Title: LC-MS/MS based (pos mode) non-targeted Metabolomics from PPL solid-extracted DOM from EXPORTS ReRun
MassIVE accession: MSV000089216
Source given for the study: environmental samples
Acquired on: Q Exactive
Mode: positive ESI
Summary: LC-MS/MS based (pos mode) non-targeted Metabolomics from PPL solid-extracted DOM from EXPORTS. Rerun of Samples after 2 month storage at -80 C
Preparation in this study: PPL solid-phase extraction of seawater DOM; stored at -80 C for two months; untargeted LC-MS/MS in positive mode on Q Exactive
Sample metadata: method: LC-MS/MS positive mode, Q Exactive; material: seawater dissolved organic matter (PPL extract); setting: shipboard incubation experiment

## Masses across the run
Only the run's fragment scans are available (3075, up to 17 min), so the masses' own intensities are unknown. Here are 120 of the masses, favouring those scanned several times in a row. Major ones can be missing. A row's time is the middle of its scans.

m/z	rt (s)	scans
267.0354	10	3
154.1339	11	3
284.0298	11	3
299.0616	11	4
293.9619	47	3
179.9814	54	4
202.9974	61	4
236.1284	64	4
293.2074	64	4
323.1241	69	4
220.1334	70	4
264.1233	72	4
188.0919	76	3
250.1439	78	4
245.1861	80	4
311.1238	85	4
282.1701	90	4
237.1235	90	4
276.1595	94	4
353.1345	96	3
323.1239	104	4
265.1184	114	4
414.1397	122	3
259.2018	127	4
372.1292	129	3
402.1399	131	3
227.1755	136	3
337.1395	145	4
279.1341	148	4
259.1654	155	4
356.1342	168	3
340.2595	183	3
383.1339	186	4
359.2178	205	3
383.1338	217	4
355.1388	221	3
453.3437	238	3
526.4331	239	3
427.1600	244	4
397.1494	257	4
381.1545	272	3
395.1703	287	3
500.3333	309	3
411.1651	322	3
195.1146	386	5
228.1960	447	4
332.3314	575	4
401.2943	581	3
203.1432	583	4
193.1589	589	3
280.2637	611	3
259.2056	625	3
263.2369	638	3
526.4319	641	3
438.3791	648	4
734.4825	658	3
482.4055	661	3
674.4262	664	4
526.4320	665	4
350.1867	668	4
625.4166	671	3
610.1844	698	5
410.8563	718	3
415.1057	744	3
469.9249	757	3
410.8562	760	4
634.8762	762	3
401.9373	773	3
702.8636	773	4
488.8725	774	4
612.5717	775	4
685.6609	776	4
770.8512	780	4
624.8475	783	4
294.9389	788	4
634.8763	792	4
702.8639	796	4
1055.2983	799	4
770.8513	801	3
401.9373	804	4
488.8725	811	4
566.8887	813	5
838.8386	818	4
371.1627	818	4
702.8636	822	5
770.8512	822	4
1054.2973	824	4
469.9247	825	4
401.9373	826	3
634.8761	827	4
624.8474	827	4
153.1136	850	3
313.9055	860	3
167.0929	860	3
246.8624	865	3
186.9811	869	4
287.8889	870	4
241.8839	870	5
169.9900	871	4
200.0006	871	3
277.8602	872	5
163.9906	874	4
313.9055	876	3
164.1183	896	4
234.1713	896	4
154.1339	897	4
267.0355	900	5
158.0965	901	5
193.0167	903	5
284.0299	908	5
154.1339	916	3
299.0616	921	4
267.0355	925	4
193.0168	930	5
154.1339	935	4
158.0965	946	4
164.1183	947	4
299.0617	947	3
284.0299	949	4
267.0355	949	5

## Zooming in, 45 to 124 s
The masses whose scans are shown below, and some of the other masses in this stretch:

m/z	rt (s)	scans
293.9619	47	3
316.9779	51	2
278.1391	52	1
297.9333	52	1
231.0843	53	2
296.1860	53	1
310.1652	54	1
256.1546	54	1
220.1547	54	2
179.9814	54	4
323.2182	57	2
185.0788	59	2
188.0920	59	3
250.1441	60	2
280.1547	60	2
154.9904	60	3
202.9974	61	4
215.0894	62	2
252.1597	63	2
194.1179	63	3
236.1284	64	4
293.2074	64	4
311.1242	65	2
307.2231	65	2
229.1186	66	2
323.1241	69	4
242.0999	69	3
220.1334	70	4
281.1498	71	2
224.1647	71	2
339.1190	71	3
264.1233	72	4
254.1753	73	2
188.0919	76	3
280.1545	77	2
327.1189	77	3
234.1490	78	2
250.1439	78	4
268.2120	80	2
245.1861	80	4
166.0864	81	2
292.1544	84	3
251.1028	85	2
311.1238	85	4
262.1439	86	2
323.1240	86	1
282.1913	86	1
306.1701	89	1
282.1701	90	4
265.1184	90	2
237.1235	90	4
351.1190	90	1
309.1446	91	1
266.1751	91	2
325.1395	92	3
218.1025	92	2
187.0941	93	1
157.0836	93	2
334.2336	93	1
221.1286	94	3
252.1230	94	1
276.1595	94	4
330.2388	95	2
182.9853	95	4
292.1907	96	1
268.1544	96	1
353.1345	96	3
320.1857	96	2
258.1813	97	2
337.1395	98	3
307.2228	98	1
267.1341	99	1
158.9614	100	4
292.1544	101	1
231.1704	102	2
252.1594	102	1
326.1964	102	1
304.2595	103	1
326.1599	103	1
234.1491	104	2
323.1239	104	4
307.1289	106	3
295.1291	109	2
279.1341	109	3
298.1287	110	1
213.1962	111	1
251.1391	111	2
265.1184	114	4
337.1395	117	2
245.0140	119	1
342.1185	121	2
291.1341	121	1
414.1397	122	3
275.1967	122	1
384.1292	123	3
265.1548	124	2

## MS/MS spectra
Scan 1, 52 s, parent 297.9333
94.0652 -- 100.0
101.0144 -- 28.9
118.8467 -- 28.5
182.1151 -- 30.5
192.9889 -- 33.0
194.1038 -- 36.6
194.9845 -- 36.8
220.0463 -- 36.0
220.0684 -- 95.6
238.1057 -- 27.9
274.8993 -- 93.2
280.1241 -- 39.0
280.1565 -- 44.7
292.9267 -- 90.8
Likely inorganic or metal-containing ion. A better scan would help confirm this.

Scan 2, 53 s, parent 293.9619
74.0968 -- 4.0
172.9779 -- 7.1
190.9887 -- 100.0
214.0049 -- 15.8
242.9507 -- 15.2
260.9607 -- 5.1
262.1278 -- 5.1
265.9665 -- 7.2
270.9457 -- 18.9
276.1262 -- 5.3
Likely inorganic or metal-containing ion.

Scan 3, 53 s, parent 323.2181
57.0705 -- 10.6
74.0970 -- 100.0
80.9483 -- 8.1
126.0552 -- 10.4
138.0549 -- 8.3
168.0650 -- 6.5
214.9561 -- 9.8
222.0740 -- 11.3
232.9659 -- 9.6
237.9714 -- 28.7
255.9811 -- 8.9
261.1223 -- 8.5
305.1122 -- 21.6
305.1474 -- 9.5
Low-mass fragments fit 74.0970 C4H12N+, 57.0705 C4H9+. No confident formula. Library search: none.

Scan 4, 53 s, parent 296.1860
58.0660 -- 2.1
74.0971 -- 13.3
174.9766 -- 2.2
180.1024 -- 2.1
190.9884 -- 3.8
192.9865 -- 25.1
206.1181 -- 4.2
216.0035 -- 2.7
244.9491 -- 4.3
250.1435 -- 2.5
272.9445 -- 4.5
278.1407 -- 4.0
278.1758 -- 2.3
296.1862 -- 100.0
Ion formula probably C16H26NO4+. A better scan would help confirm this.

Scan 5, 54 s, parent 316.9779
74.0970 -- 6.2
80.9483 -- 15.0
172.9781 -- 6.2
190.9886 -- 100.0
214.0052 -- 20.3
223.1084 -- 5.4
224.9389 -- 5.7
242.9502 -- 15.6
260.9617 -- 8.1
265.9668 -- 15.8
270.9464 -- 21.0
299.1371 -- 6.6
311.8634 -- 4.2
Likely inorganic or metal-containing ion.

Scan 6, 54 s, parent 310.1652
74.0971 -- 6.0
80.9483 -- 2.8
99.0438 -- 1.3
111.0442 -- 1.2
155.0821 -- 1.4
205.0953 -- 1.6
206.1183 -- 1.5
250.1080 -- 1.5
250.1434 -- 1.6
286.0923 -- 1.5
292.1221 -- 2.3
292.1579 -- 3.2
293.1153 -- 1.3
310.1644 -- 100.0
Ion formula probably C16H24NO5+. A better scan would help confirm this.

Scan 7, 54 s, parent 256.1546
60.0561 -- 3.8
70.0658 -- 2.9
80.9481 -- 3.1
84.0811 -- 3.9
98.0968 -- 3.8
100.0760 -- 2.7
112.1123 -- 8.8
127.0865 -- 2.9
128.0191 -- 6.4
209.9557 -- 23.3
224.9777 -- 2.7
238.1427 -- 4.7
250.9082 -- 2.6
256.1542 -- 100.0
Ion formula probably C13H22NO4+. A better scan would help confirm this.

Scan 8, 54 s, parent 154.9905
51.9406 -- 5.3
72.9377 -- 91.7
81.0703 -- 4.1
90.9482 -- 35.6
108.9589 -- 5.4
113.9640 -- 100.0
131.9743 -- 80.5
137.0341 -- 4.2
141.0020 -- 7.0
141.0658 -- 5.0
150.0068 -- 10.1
Likely inorganic or metal-containing ion.

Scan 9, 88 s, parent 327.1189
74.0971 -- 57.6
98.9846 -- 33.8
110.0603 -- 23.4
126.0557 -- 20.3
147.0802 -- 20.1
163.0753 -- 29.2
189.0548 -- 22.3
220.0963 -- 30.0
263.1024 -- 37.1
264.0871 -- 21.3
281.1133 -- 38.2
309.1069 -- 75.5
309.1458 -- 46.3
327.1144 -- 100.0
Losses from the precursor: CH2O2 to 281.1133, CH2O2 + H2O to 263.1024. Low-mass fragments fit 126.0557 C6H8NO2+, 110.0603 C6H8NO+, 74.0971 C4H12N+. No confident formula. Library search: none.

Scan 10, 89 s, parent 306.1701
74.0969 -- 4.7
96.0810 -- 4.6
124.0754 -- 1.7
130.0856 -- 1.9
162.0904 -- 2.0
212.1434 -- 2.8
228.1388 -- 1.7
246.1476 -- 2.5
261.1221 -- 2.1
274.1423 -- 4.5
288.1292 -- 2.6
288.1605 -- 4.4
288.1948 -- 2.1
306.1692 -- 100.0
Composition C17H24NO4+; not identified further.
Assigned peaks: 74.0969 = C4H12N+ | 96.0810 = C6H10N+ | 124.0754 = C7H10NO+ | 212.1434 = C15H18N+ (C2H6O4 lost) | 228.1388 = C15H18NO+ (C2H6O3 lost) | 288.1605 = C17H22NO3+ (H2O lost) | 306.1692 = C17H24NO4+ precursor

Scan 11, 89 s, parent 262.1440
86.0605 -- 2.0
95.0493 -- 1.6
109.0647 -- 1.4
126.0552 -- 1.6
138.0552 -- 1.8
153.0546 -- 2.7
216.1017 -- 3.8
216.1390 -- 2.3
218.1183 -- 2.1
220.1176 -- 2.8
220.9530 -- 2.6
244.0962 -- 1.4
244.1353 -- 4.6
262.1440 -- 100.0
Composition C15H20NO3+; not identified further.
Assigned peaks: 86.0605 = C4H8NO+ | 95.0493 = C6H7O+ | 109.0647 = C7H9O+ | 126.0552 = C6H8NO2+ | 138.0552 = C7H8NO2+ | 153.0546 = C8H9O3+ | 216.1017 = C13H14NO2+ (C2H6O lost) | 216.1390 = C14H18NO+ (CH2O2 lost) | 218.1183 = C13H16NO2+ (C2H4O lost) | 262.1440 = C15H20NO3+ precursor

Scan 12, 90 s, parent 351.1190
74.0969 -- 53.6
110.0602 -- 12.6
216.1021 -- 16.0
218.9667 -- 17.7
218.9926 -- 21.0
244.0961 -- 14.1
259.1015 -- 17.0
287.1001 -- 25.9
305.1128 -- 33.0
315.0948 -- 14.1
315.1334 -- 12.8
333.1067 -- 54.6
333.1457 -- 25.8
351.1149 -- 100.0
Low-mass fragments fit 110.0602 C6H8NO+, 74.0969 C4H12N+. No confident formula. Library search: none.

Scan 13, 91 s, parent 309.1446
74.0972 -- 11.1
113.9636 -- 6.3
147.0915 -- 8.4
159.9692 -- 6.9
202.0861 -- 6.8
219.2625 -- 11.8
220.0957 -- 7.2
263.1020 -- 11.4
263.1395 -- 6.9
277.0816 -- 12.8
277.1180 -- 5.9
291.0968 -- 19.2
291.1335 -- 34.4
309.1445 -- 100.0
Likely formula C15H20N2O5 ([M+H]+, ion C15H21N2O5+).

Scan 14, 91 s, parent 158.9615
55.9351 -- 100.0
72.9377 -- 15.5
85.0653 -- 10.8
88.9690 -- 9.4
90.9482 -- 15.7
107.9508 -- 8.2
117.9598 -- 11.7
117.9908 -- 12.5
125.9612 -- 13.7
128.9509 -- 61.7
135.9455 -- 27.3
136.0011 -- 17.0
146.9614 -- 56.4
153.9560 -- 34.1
Likely salt cluster ion.

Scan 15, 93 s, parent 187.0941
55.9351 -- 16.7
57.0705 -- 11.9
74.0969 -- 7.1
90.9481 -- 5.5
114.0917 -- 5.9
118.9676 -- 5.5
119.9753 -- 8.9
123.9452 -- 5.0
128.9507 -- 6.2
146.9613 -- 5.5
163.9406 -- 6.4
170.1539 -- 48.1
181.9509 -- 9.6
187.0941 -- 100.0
Composition C7H16NaO4+; not identified further. Another ion of the same compound would help confirm this.

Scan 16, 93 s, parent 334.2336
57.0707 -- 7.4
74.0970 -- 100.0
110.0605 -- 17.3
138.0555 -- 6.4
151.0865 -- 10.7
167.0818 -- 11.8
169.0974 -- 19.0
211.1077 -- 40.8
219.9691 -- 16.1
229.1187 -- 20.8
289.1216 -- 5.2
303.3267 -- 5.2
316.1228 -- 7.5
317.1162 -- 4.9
Low-mass fragments fit 110.0605 C6H8NO+, 74.0970 C4H12N+. No confident formula. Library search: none.

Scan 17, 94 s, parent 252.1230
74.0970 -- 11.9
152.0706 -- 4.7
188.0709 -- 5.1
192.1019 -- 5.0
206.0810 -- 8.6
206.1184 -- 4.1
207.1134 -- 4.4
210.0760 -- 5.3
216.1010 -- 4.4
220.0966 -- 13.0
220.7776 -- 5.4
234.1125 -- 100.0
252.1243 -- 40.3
Likely formula C13H17NO4 ([M+H]+, ion C13H18NO4+).
Assigned peaks: 74.0970 = C4H12N+ | 152.0706 = C8H10NO2+ | 188.0709 = C11H10NO2+ | 192.1019 = C11H14NO2+ (C2H4O2 lost) | 206.0810 = C11H12NO3+ (C2H6O lost) | 206.1184 = C12H16NO2+ (CH2O2 lost) | 210.0760 = C10H12NO4+ (C3H6 lost) | 220.0966 = C12H14NO3+ (CH4O lost) | 234.1125 = C13H16NO3+ (H2O lost) | 252.1243 = C13H18NO4+ precursor

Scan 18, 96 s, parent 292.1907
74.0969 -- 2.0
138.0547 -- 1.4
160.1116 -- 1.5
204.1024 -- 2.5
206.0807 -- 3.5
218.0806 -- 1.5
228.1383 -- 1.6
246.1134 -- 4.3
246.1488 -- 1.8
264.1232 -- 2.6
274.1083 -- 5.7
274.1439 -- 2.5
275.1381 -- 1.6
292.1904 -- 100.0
Ion formula probably C17H26NO3+.

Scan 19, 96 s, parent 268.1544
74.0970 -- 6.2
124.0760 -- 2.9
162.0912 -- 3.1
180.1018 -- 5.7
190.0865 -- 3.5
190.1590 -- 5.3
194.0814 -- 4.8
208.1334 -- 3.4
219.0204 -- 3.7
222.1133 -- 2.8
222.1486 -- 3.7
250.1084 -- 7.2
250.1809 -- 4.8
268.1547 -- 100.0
Likely formula C14H21NO4 ([M+H]+, ion C14H22NO4+).
Assigned peaks: 74.0970 = C4H12N+ | 124.0760 = C7H10NO+ | 162.0912 = C10H12NO+ | 180.1018 = C10H14NO2+ (C4H8O2 lost) | 190.0865 = C11H12NO2+ | 190.1590 = C13H20N+ (CH2O4 lost) | 194.0814 = C10H12NO3+ (C4H10O lost) | 208.1334 = C12H18NO2+ (C2H4O2 lost) | 222.1133 = C12H16NO3+ (C2H6O lost) | 222.1486 = C13H20NO2+ (CH2O2 lost) | 268.1547 = C14H22NO4+ precursor

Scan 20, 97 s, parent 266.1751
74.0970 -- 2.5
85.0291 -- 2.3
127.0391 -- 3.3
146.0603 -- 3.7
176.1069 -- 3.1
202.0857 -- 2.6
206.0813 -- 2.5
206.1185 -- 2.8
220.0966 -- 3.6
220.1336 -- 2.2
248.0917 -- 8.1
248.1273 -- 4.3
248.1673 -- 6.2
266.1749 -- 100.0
Ion formula probably C15H24NO3+.

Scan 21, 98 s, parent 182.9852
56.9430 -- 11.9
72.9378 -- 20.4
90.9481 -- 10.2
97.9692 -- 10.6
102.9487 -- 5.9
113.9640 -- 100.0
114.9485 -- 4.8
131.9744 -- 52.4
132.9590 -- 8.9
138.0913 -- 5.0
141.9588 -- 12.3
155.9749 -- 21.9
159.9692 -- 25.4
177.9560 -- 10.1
Likely inorganic or metal-containing ion.

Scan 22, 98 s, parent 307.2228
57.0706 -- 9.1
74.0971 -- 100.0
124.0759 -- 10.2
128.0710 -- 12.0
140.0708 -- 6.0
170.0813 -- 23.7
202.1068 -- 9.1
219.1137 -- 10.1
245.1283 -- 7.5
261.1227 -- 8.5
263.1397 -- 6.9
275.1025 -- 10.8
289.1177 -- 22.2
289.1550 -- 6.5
Low-mass fragments fit 74.0971 C4H12N+. Tentative formulas, best first: C14H31N2O5+ 0.09. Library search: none.

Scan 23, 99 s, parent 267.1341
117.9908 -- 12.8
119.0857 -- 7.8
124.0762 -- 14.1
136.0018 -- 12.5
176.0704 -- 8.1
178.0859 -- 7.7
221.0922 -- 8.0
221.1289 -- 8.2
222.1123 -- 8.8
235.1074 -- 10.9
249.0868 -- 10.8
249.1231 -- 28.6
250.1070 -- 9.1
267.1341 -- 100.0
Likely formula C13H18N2O4 ([M+H]+, ion C13H19N2O4+).
Ranked candidates for C13H18N2O4 [M+H]+: COc1cc(OC)nc(C2CCCCC2C(=O)O)n1: 0.20 | other: 0.80
Assigned peaks: 119.0857 = C9H11+ | 124.0762 = C7H10NO+ | 176.0704 = C10H10NO2+ (C3H9NO2 lost) | 178.0859 = C10H12NO2+ (C3H7NO2 lost) | 221.0922 = C11H13N2O3+ (C2H6O lost) | 221.1289 = C12H17N2O2+ (CH2O2 lost) | 222.1123 = C12H16NO3+ (CH3NO lost) | 267.1341 = C13H19N2O4+ precursor

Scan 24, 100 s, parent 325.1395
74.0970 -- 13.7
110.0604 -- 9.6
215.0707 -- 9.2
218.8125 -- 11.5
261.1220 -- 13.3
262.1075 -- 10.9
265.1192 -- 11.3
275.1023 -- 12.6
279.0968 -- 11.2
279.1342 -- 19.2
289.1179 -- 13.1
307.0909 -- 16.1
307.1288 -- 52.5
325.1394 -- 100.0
Composition C15H21N2O6+; not identified further.
Assigned peaks: 74.0970 = C4H12N+ | 110.0604 = C6H8NO+ | 215.0707 = C13H11O3+ | 262.1075 = C14H16NO4+ (CH5NO2 lost) | 265.1192 = C13H17N2O4+ (C2H4O2 lost) | 279.1342 = C14H19N2O4+ (CH2O2 lost) | 325.1394 = C15H21N2O6+ precursor

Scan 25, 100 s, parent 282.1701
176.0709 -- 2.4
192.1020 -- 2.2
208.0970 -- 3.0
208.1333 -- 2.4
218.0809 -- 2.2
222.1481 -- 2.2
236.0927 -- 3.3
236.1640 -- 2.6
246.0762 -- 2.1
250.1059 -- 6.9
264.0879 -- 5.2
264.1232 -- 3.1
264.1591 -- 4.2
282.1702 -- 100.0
Ion formula probably C15H24NO4+.

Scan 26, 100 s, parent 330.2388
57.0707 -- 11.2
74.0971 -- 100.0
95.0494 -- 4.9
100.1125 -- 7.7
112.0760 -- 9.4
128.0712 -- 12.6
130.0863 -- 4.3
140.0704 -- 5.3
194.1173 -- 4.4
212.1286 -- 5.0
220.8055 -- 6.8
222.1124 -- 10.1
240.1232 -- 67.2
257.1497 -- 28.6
Composition C16H32N3O4+; not identified further. A better scan would help confirm this.
Assigned peaks: 57.0707 = C4H9+ | 74.0971 = C4H12N+ | 95.0494 = C6H7O+ | 100.1125 = C6H14N+ | 112.0760 = C6H10NO+ | 128.0712 = C6H10NO2+ | 130.0863 = C6H12NO2+ | 140.0704 = C7H10NO2+ | 212.1286 = C11H18NO3+ | 257.1497 = C12H21N2O4+ (C4H11N lost)

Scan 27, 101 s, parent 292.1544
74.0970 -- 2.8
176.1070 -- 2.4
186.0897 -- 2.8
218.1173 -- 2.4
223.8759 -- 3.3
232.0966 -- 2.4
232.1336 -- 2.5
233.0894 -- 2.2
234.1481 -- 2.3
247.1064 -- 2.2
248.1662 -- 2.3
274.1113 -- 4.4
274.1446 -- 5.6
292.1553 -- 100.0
Likely formula C16H21NO4 ([M+H]+, ion C16H22NO4+).
Assigned peaks: 74.0970 = C4H12N+ | 176.1070 = C11H14NO+ | 218.1173 = C13H16NO2+ (C3H6O2 lost) | 232.0966 = C13H14NO3+ (C3H8O lost) | 232.1336 = C14H18NO2+ (C2H4O2 lost) | 248.1662 = C15H22NO2+ (CO2 lost) | 274.1446 = C16H20NO3+ (H2O lost) | 292.1553 = C16H22NO4+ precursor

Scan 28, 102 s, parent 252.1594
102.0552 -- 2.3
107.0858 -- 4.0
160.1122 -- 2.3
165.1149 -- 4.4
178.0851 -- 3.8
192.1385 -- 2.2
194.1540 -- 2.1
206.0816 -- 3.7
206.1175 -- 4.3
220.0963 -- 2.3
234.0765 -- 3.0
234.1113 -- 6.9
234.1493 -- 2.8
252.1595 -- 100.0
Ion formula probably C14H22NO3+.
Assigned peaks: 102.0552 = C4H8NO2+ | 107.0858 = C8H11+ | 160.1122 = C11H14N+ (C3H8O3 lost) | 165.1149 = C10H15NO+• | 192.1385 = C12H18NO+ (C2H4O2 lost) | 194.1540 = C12H20NO+ (C2H2O2 lost) | 206.1175 = C12H16NO2+ (C2H6O lost) | 234.1493 = C14H20NO2+ (H2O lost) | 252.1595 = C14H22NO3+ precursor

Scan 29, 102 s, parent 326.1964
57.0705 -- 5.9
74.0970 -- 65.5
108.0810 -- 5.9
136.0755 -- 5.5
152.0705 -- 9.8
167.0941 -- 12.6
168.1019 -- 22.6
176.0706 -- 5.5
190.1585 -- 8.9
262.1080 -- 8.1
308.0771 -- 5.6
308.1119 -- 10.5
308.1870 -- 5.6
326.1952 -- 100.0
Low-mass fragments fit 108.0810 C7H10N+, 74.0970 C4H12N+, 57.0705 C4H9+. No confident formula. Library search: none.

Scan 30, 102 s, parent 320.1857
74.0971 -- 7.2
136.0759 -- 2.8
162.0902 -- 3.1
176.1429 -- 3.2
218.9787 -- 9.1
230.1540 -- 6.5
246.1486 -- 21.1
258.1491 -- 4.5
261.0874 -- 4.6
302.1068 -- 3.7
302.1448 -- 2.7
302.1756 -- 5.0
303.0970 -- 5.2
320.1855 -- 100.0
Composition C18H26NO4+; not identified further.

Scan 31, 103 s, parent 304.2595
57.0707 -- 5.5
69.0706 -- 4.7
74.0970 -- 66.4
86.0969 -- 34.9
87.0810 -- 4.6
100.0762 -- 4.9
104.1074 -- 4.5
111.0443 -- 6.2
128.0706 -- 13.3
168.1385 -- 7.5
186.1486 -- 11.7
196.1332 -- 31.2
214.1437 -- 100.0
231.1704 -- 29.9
Ion formula probably C15H34N3O3+. A better scan would help confirm this.
Assigned peaks: 57.0707 = C4H9+ | 69.0706 = C5H9+ | 74.0970 = C4H12N+ | 86.0969 = C5H12N+ | 87.0810 = C5H11O+ | 100.0762 = C5H10NO+ | 104.1074 = C5H14NO+ | 111.0443 = C6H7O2+ | 128.0706 = C6H10NO2+ | 186.1486 = C10H20NO2+ | 231.1704 = C11H23N2O3+ (C4H11N lost)

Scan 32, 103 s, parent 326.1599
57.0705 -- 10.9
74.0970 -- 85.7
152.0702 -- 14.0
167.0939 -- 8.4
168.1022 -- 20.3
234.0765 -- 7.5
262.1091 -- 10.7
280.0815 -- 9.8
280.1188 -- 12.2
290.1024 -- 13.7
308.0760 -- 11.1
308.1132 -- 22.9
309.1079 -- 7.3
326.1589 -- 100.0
Losses from the precursor: C2H6O to 280.1188. Tentative formulas, best first: C16H24NO6+ 0.79. Top candidate: [M+H]+ of C16H23NO6. Under C16H24NO6+: assigned ions: 280.1188 C14H18NO5+, 262.1091 C14H16NO4+, 168.1022 C9H14NO2+, 152.0702 C8H10NO2+, 74.0970 C4H12N+, 57.0705 C4H9+. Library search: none.

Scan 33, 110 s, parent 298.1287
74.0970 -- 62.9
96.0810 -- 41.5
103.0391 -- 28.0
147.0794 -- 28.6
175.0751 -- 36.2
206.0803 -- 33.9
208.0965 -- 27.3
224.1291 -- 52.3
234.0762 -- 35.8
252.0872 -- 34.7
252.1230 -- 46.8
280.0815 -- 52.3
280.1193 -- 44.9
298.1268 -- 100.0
Composition C14H20NO6+; not identified further.
Assigned peaks: 74.0970 = C4H12N+ | 96.0810 = C6H10N+ | 103.0391 = C4H7O3+ | 175.0751 = C11H11O2+ | 224.1291 = C12H18NO3+ (C2H2O3 lost) | 234.0762 = C12H12NO4+ | 252.0872 = C12H14NO5+ (C2H6O lost) | 252.1230 = C13H18NO4+ (CH2O2 lost) | 280.1193 = C14H18NO5+ (H2O lost) | 298.1268 = C14H20NO6+ precursor

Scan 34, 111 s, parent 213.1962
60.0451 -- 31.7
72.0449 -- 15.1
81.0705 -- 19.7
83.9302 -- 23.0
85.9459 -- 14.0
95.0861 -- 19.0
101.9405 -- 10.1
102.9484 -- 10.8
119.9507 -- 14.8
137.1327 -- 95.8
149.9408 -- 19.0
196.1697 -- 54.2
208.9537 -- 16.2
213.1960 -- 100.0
Ion formula probably C12H25N2O+. This spectrum alone may not be enough to confirm it.
Assigned peaks: 60.0451 = C2H6NO+ | 72.0449 = C3H6NO+ | 81.0705 = C6H9+ | 95.0861 = C7H11+ | 137.1327 = C10H17+ (C2H8N2O lost) | 196.1697 = C12H22NO+ (NH3 lost) | 213.1960 = C12H25N2O+ precursor

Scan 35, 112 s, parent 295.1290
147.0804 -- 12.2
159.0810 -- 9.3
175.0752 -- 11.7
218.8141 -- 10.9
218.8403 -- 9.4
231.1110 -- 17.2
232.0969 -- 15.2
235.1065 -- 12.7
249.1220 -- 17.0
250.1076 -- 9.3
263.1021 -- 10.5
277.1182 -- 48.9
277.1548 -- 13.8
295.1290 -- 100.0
Composition C14H19N2O5+; not identified further.
Assigned peaks: 147.0804 = C10H11O+ | 159.0810 = C11H11O+ | 175.0752 = C11H11O2+ | 232.0969 = C13H14NO3+ (CH5NO2 lost) | 250.1076 = C13H16NO4+ (CH3NO lost) | 277.1182 = C14H17N2O4+ (H2O lost) | 295.1290 = C14H19N2O5+ precursor

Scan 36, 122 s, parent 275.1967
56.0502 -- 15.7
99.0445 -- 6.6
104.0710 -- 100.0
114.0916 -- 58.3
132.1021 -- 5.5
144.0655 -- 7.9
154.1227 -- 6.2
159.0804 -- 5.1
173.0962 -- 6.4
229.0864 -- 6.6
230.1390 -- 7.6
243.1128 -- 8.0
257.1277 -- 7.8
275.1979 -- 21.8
Ion formula probably C13H27N2O4+.
Assigned peaks: 56.0502 = C3H6N+ | 99.0445 = C5H7O2+ | 104.0710 = C4H10NO2+ | 114.0916 = C6H12NO+ | 132.1021 = C6H14NO2+ | 144.0655 = C6H10NO3+ | 154.1227 = C9H16NO+ | 230.1390 = C11H20NO4+ (C2H7N lost) | 275.1979 = C13H27N2O4+ precursor

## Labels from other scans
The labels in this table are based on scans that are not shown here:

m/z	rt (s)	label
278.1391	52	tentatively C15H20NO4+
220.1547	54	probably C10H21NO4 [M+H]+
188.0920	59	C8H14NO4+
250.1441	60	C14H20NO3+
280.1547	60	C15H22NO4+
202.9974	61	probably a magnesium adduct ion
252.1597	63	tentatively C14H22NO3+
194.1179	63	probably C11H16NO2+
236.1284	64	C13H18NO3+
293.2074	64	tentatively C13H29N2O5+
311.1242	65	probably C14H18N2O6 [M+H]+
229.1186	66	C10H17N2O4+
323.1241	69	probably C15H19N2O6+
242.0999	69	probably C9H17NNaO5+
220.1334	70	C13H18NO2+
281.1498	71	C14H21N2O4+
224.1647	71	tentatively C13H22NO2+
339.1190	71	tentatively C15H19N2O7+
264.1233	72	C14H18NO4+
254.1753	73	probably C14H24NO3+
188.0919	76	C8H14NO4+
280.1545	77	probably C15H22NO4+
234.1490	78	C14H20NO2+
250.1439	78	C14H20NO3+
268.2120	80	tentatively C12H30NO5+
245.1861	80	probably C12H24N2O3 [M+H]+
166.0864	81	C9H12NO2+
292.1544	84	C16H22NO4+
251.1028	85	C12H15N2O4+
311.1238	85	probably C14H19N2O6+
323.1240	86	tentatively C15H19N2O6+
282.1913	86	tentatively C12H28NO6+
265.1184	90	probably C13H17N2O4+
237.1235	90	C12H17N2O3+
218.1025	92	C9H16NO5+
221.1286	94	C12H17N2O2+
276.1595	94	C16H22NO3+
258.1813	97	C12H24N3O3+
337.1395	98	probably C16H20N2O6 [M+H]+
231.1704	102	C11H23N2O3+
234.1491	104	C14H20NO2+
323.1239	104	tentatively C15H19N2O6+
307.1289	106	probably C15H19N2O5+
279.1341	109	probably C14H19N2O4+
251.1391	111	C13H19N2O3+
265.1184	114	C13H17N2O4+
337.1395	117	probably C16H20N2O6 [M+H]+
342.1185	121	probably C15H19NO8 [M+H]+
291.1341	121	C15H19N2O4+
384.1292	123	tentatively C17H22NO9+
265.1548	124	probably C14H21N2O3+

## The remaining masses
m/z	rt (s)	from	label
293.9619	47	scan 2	probably an inorganic or metal-containing ion
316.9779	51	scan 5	probably an inorganic or metal-containing ion
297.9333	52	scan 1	probably an inorganic or metal-containing ion
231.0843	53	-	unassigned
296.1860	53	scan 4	tentatively C16H26NO4+
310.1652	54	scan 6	tentatively C16H24NO5+
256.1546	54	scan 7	tentatively C13H22NO4+
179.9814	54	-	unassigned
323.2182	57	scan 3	unassigned
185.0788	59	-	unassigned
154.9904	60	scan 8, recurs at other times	probably an inorganic or metal-containing ion (perhaps background, or a peak's tail)
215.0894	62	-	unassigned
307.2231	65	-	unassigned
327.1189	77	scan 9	unassigned
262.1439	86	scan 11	C15H20NO3+
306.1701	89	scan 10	C17H24NO4+
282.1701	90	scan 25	tentatively C15H24NO4+
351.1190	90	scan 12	unassigned
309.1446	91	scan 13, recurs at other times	probably C15H20N2O5 [M+H]+ (perhaps background, or a peak's tail)
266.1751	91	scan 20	tentatively C15H24NO3+
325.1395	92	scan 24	C15H21N2O6+
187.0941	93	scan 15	probably C7H16NaO4+
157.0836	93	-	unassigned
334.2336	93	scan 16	unassigned
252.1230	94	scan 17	probably C13H17NO4 [M+H]+
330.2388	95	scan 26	probably C16H32N3O4+
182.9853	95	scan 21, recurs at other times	probably an inorganic or metal-containing ion (perhaps background, or a peak's tail)
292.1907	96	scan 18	tentatively C17H26NO3+
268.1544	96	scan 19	probably C14H21NO4 [M+H]+
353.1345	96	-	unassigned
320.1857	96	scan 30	probably C18H26NO4+
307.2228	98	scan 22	unassigned
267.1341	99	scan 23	probably C13H18N2O4 [M+H]+
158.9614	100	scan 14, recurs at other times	probably a salt cluster ion (perhaps background, or a peak's tail)
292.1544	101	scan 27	probably C16H21NO4 [M+H]+
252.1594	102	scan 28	tentatively C14H22NO3+
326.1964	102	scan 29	unassigned
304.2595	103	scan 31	tentatively C15H34N3O3+
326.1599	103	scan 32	unassigned
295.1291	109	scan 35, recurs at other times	C14H19N2O5+ (perhaps background, or a peak's tail)
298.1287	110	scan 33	C14H20NO6+
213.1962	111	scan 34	tentatively C12H25N2O+
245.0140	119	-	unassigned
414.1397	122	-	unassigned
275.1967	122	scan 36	tentatively C13H27N2O4+